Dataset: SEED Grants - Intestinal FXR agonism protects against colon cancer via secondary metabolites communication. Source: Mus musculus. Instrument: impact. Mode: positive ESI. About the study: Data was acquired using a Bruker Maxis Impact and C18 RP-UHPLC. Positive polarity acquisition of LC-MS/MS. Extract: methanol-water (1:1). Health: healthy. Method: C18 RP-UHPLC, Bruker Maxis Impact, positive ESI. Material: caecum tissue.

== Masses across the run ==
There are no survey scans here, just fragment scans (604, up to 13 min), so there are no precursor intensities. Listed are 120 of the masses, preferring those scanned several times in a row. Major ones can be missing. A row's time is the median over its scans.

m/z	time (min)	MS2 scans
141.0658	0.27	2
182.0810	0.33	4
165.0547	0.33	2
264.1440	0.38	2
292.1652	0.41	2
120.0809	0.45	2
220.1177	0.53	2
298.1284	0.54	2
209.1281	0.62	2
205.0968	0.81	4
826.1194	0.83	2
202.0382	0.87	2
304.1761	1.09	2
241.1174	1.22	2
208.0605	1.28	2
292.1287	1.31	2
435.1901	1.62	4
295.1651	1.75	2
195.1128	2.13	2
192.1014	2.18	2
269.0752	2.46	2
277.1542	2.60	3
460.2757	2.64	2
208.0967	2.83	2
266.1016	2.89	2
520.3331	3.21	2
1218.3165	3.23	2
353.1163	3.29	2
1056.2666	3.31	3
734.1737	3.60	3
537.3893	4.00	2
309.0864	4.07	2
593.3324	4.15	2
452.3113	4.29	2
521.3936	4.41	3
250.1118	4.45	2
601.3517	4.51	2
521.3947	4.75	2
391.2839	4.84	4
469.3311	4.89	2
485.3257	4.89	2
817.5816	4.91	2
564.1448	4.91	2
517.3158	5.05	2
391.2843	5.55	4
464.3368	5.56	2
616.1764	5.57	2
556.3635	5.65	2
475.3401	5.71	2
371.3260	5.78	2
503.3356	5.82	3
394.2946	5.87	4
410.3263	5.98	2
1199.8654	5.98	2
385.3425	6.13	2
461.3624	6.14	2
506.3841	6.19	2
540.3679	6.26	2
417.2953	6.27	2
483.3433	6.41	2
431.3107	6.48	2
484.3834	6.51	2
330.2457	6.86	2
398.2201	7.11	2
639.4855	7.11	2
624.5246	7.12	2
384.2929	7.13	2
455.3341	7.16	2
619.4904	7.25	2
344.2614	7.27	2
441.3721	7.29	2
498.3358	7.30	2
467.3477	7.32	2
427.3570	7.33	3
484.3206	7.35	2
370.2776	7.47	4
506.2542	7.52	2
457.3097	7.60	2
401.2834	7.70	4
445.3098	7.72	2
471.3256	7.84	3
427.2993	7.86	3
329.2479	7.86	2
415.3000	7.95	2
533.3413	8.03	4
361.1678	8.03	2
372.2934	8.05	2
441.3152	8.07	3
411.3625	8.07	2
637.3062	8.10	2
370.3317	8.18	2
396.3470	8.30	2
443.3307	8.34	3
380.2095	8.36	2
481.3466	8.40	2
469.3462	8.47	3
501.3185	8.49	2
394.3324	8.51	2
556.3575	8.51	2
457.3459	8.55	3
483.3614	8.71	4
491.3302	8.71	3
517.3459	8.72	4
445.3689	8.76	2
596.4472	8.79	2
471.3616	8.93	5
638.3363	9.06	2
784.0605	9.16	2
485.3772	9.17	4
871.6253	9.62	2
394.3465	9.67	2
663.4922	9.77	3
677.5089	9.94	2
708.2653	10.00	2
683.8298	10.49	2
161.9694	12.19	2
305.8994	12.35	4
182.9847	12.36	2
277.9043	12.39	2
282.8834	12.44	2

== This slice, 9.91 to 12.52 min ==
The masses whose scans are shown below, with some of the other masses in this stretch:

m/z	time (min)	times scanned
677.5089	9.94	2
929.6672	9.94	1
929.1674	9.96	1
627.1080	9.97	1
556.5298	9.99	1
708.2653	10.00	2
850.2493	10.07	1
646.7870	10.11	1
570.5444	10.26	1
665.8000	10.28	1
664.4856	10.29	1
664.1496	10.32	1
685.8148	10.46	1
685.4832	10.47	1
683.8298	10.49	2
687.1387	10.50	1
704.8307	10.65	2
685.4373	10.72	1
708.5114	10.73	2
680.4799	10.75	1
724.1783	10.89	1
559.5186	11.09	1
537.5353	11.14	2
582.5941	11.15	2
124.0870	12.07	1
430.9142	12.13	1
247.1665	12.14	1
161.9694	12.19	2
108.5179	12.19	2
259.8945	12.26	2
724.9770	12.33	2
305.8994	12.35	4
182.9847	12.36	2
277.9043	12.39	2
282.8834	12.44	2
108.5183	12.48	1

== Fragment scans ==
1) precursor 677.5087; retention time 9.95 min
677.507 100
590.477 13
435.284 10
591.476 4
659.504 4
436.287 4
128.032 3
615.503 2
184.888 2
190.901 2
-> Likely formula C37H70N2O7 ([M+Na]+, ion C37H70N2NaO7+). Confidence 0.89. Class: Carboxylic acids and derivatives. A better scan would help confirm this.
Peaks: 128.032: C3H7NNaO3+; 435.284: C22H40N2NaO5+; 677.507: precursor
Candidates for C37H70N2O7 [M+Na]+, with the chance of each: CC(C)CCCCCCCCCCCC(=O)OC(CCCCCCCCCCCC(C)C)CC(=O)NCC(=O)NC(CO)C(=O)O: 0.39; NAGlySer 15:0/17:0, CCCCCCCCCCCCCCC(=O)OC(CCCCCCCC)CCCCCCCC(=O)NCC(=O)NC(CO)C(=O)O: 0.06; CCCC(C)CCCCCCCCCC(CC(=O)NCC(=O)NC(CO)C(=O)O)OC(=O)CCCCCCCCCCCC(C)C: 0.04; none of these: 0.51

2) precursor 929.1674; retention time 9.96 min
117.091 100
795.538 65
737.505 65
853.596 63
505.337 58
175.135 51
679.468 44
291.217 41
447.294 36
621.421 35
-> By mass alone: 117.091 C6H13O2+.

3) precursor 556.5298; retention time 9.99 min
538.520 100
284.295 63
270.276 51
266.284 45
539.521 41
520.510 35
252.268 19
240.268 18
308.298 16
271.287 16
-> Likely formula C34H69NO4 ([M+H]+, ion C34H70NO4+). Confidence 0.85. Class: Sphingolipids.
Peaks: 240.268: C16H34N+; 252.268: C17H34N+; 266.284: C18H36N+; 284.295: C18H38NO+; 520.510: C34H66NO2+ (2 H2O lost); 538.520: C34H68NO3+ (H2O lost)

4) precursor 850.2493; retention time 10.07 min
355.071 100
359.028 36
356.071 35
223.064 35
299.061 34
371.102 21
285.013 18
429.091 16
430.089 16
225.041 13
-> Likely siloxane background ion. Confidence 0.95.

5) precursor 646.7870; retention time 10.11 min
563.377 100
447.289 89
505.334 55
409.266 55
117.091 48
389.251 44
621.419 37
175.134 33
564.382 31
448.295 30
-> By mass alone: 117.091 C6H13O2+.

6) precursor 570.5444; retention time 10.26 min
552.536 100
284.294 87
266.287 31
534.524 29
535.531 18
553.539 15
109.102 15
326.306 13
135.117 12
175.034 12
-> Probably Cer 35:0;O3, C35H71NO4, as [M+H]+. Confidence 0.76.
Peaks: 109.102: C8H13+; 135.117: C10H15+; 284.294: C18H38NO+; 326.306: C20H40NO2+; 534.524: C35H68NO2+ (2 H2O lost); 552.536: C35H70NO3+ (H2O lost)

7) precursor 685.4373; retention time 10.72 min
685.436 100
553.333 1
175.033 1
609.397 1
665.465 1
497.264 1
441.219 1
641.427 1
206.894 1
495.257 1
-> Tentative composition C42H63NaO4P+. This ion alone may not settle the call.

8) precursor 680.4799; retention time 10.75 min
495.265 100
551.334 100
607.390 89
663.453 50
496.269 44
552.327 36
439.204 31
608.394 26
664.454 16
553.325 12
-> [M+NH4]+ of C42H63O4P, probably Tris(2,4-di-tert-butylphenyl)phosphate, CC(C)(C)c1ccc(OP(=O)(Oc2ccc(C(C)(C)C)cc2C(C)(C)C)Oc2ccc(C(C)(C)C)cc2C(C)(C)C)c(C(C)(C)C)c1. Confidence 0.80. Class: Organic phosphoric acids and derivatives.
Peaks: 439.204: C26H32O4P+; 495.265: C30H40O4P+ (C12H27N lost); 607.390: C38H56O4P+ (C4H11N lost); 663.453: C42H64O4P+ (NH3 lost)
Candidates for C42H63O4P [M+NH4]+, with the chance of each: Tris(2,4-di-tert-butylphenyl)phosphate, CC(C)(C)c1ccc(OP(=O)(Oc2ccc(C(C)(C)C)cc2C(C)(C)C)Oc2ccc(C(C)(C)C)cc2C(C)(C)C)c(C(C)(C)C)c1: 0.80; none of these: 0.20

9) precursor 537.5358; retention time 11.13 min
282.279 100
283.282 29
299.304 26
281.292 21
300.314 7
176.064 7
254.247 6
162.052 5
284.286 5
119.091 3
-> Likely formula C34H68N2O2 ([M+H]+, ion C34H69N2O2+). A better scan would help confirm this. Confidence 0.89.
Peaks: 254.247: C16H32NO+; 282.279: C18H36NO+; 299.304: C18H39N2O+
Candidates for C34H68N2O2 [M+H]+, with the chance of each: N-[2-(hexadecanoylamino)ethyl]hexadecanamide, CCCCCCCCCCCCCCCC(=O)NCCNC(=O)CCCCCCCCCCCCCCC: 0.41; none of these: 0.59

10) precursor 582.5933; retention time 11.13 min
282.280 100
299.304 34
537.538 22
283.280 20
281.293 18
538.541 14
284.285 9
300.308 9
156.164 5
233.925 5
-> [M+NH4]+ of C36H72N2O2; a weak lead is N-[2-(hexadecanoylamino)ethyl]octadecanamide, CCCCCCCCCCCCCCCCCC(=O)NCCNC(=O)CCCCCCCCCCCCCCC or something close to it. A better scan would help confirm this. Confidence 0.66.
Peaks: 282.280: C18H36NO+

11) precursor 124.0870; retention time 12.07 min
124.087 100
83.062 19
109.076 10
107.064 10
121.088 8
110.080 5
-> Composition C6H10N3+; not identified further.

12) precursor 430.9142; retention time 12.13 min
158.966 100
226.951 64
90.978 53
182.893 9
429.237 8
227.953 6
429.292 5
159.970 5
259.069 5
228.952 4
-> Likely salt cluster ion. Confidence 0.84.

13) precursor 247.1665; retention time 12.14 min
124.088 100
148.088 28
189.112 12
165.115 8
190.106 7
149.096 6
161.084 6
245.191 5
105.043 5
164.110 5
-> Composition C12H19N6+; not identified further. A better scan would help confirm this. Confidence 0.91.
Peaks: 124.088: C6H10N3+ (C6H9N3 lost); 148.088: C8H10N3+ (C4H9N3 lost)

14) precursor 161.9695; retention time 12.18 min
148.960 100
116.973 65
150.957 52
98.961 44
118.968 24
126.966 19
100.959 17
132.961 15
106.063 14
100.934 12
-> Likely inorganic or metal-containing ion. Confidence 0.80.

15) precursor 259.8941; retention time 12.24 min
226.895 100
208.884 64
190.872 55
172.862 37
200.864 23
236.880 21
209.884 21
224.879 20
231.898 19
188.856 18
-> Likely inorganic or metal-containing ion. Confidence 0.80.

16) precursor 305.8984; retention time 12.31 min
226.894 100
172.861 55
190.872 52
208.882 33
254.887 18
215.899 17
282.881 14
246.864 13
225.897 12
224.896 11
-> Likely inorganic or metal-containing ion. Confidence 0.80.

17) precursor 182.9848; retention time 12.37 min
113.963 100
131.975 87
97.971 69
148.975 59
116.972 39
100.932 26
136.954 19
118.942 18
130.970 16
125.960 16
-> Likely inorganic or metal-containing ion. Confidence 0.80.

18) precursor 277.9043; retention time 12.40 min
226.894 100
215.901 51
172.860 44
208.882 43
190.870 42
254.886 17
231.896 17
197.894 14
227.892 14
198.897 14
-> Likely inorganic or metal-containing ion. Confidence 0.80.

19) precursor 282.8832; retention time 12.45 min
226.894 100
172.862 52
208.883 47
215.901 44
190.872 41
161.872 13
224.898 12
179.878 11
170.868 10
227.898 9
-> Likely inorganic or metal-containing ion. Confidence 0.80.

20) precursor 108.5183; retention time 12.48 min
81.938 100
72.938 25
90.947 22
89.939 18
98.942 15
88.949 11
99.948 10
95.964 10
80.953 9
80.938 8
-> Likely inorganic or metal-containing ion. Confidence 0.80.

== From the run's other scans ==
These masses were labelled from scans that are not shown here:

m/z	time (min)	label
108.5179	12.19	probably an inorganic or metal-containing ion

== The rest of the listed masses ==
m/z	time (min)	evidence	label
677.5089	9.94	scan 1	probably C37H70N2O7 [M+Na]+
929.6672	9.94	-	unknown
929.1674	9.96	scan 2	unknown
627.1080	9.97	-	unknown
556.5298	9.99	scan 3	probably C34H69NO4 [M+H]+
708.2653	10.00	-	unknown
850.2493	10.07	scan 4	probably a siloxane background ion
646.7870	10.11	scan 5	unknown
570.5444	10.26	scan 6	likely Cer 35:0;O3, C35H71NO4 [M+H]+
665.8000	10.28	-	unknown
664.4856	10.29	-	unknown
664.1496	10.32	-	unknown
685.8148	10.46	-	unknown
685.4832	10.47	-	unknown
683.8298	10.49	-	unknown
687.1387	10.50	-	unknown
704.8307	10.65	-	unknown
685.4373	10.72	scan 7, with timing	probably [M+Na]+ of the molecule that gives 680.4799 (likely Tris(2,4-di-tert-butylphenyl)phosphate), usually a lab contaminant
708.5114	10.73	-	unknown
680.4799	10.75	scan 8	likely Tris(2,4-di-tert-butylphenyl)phosphate, C42H63O4P [M+NH4]+, usually a lab contaminant
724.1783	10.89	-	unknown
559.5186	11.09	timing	probably [M+Na]+ of the molecule that gives 537.5353 (C34H68N2O2)
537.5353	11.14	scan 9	probably C34H68N2O2 [M+H]+
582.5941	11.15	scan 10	tentatively N-[2-(hexadecanoylamino)ethyl]octadecanamide or an isomer, C36H72N2O2 [M+NH4]+, usually a lab contaminant
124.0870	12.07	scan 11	probably C6H10N3+
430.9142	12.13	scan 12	probably a salt cluster ion
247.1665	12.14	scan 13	probably C12H19N6+
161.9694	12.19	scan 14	probably an inorganic or metal-containing ion
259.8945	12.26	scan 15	probably an inorganic or metal-containing ion
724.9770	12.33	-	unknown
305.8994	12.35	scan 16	probably an inorganic or metal-containing ion
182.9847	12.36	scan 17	probably an inorganic or metal-containing ion
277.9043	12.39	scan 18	probably an inorganic or metal-containing ion
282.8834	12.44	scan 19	probably an inorganic or metal-containing ion
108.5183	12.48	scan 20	probably an inorganic or metal-containing ion

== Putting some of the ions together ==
- At 10.75 min, 2 masses probably come from one molecule, likely Tris(2,4-di-tert-butylphenyl)phosphate (C42H63O4P), usually a lab contaminant: 680.4799 [M+NH4]+ and 685.4373 [M+Na]+.
- At 11.14 min, 2 masses probably come from one molecule, C34H68N2O2: 537.5353 [M+H]+ and 559.5186 [M+Na]+.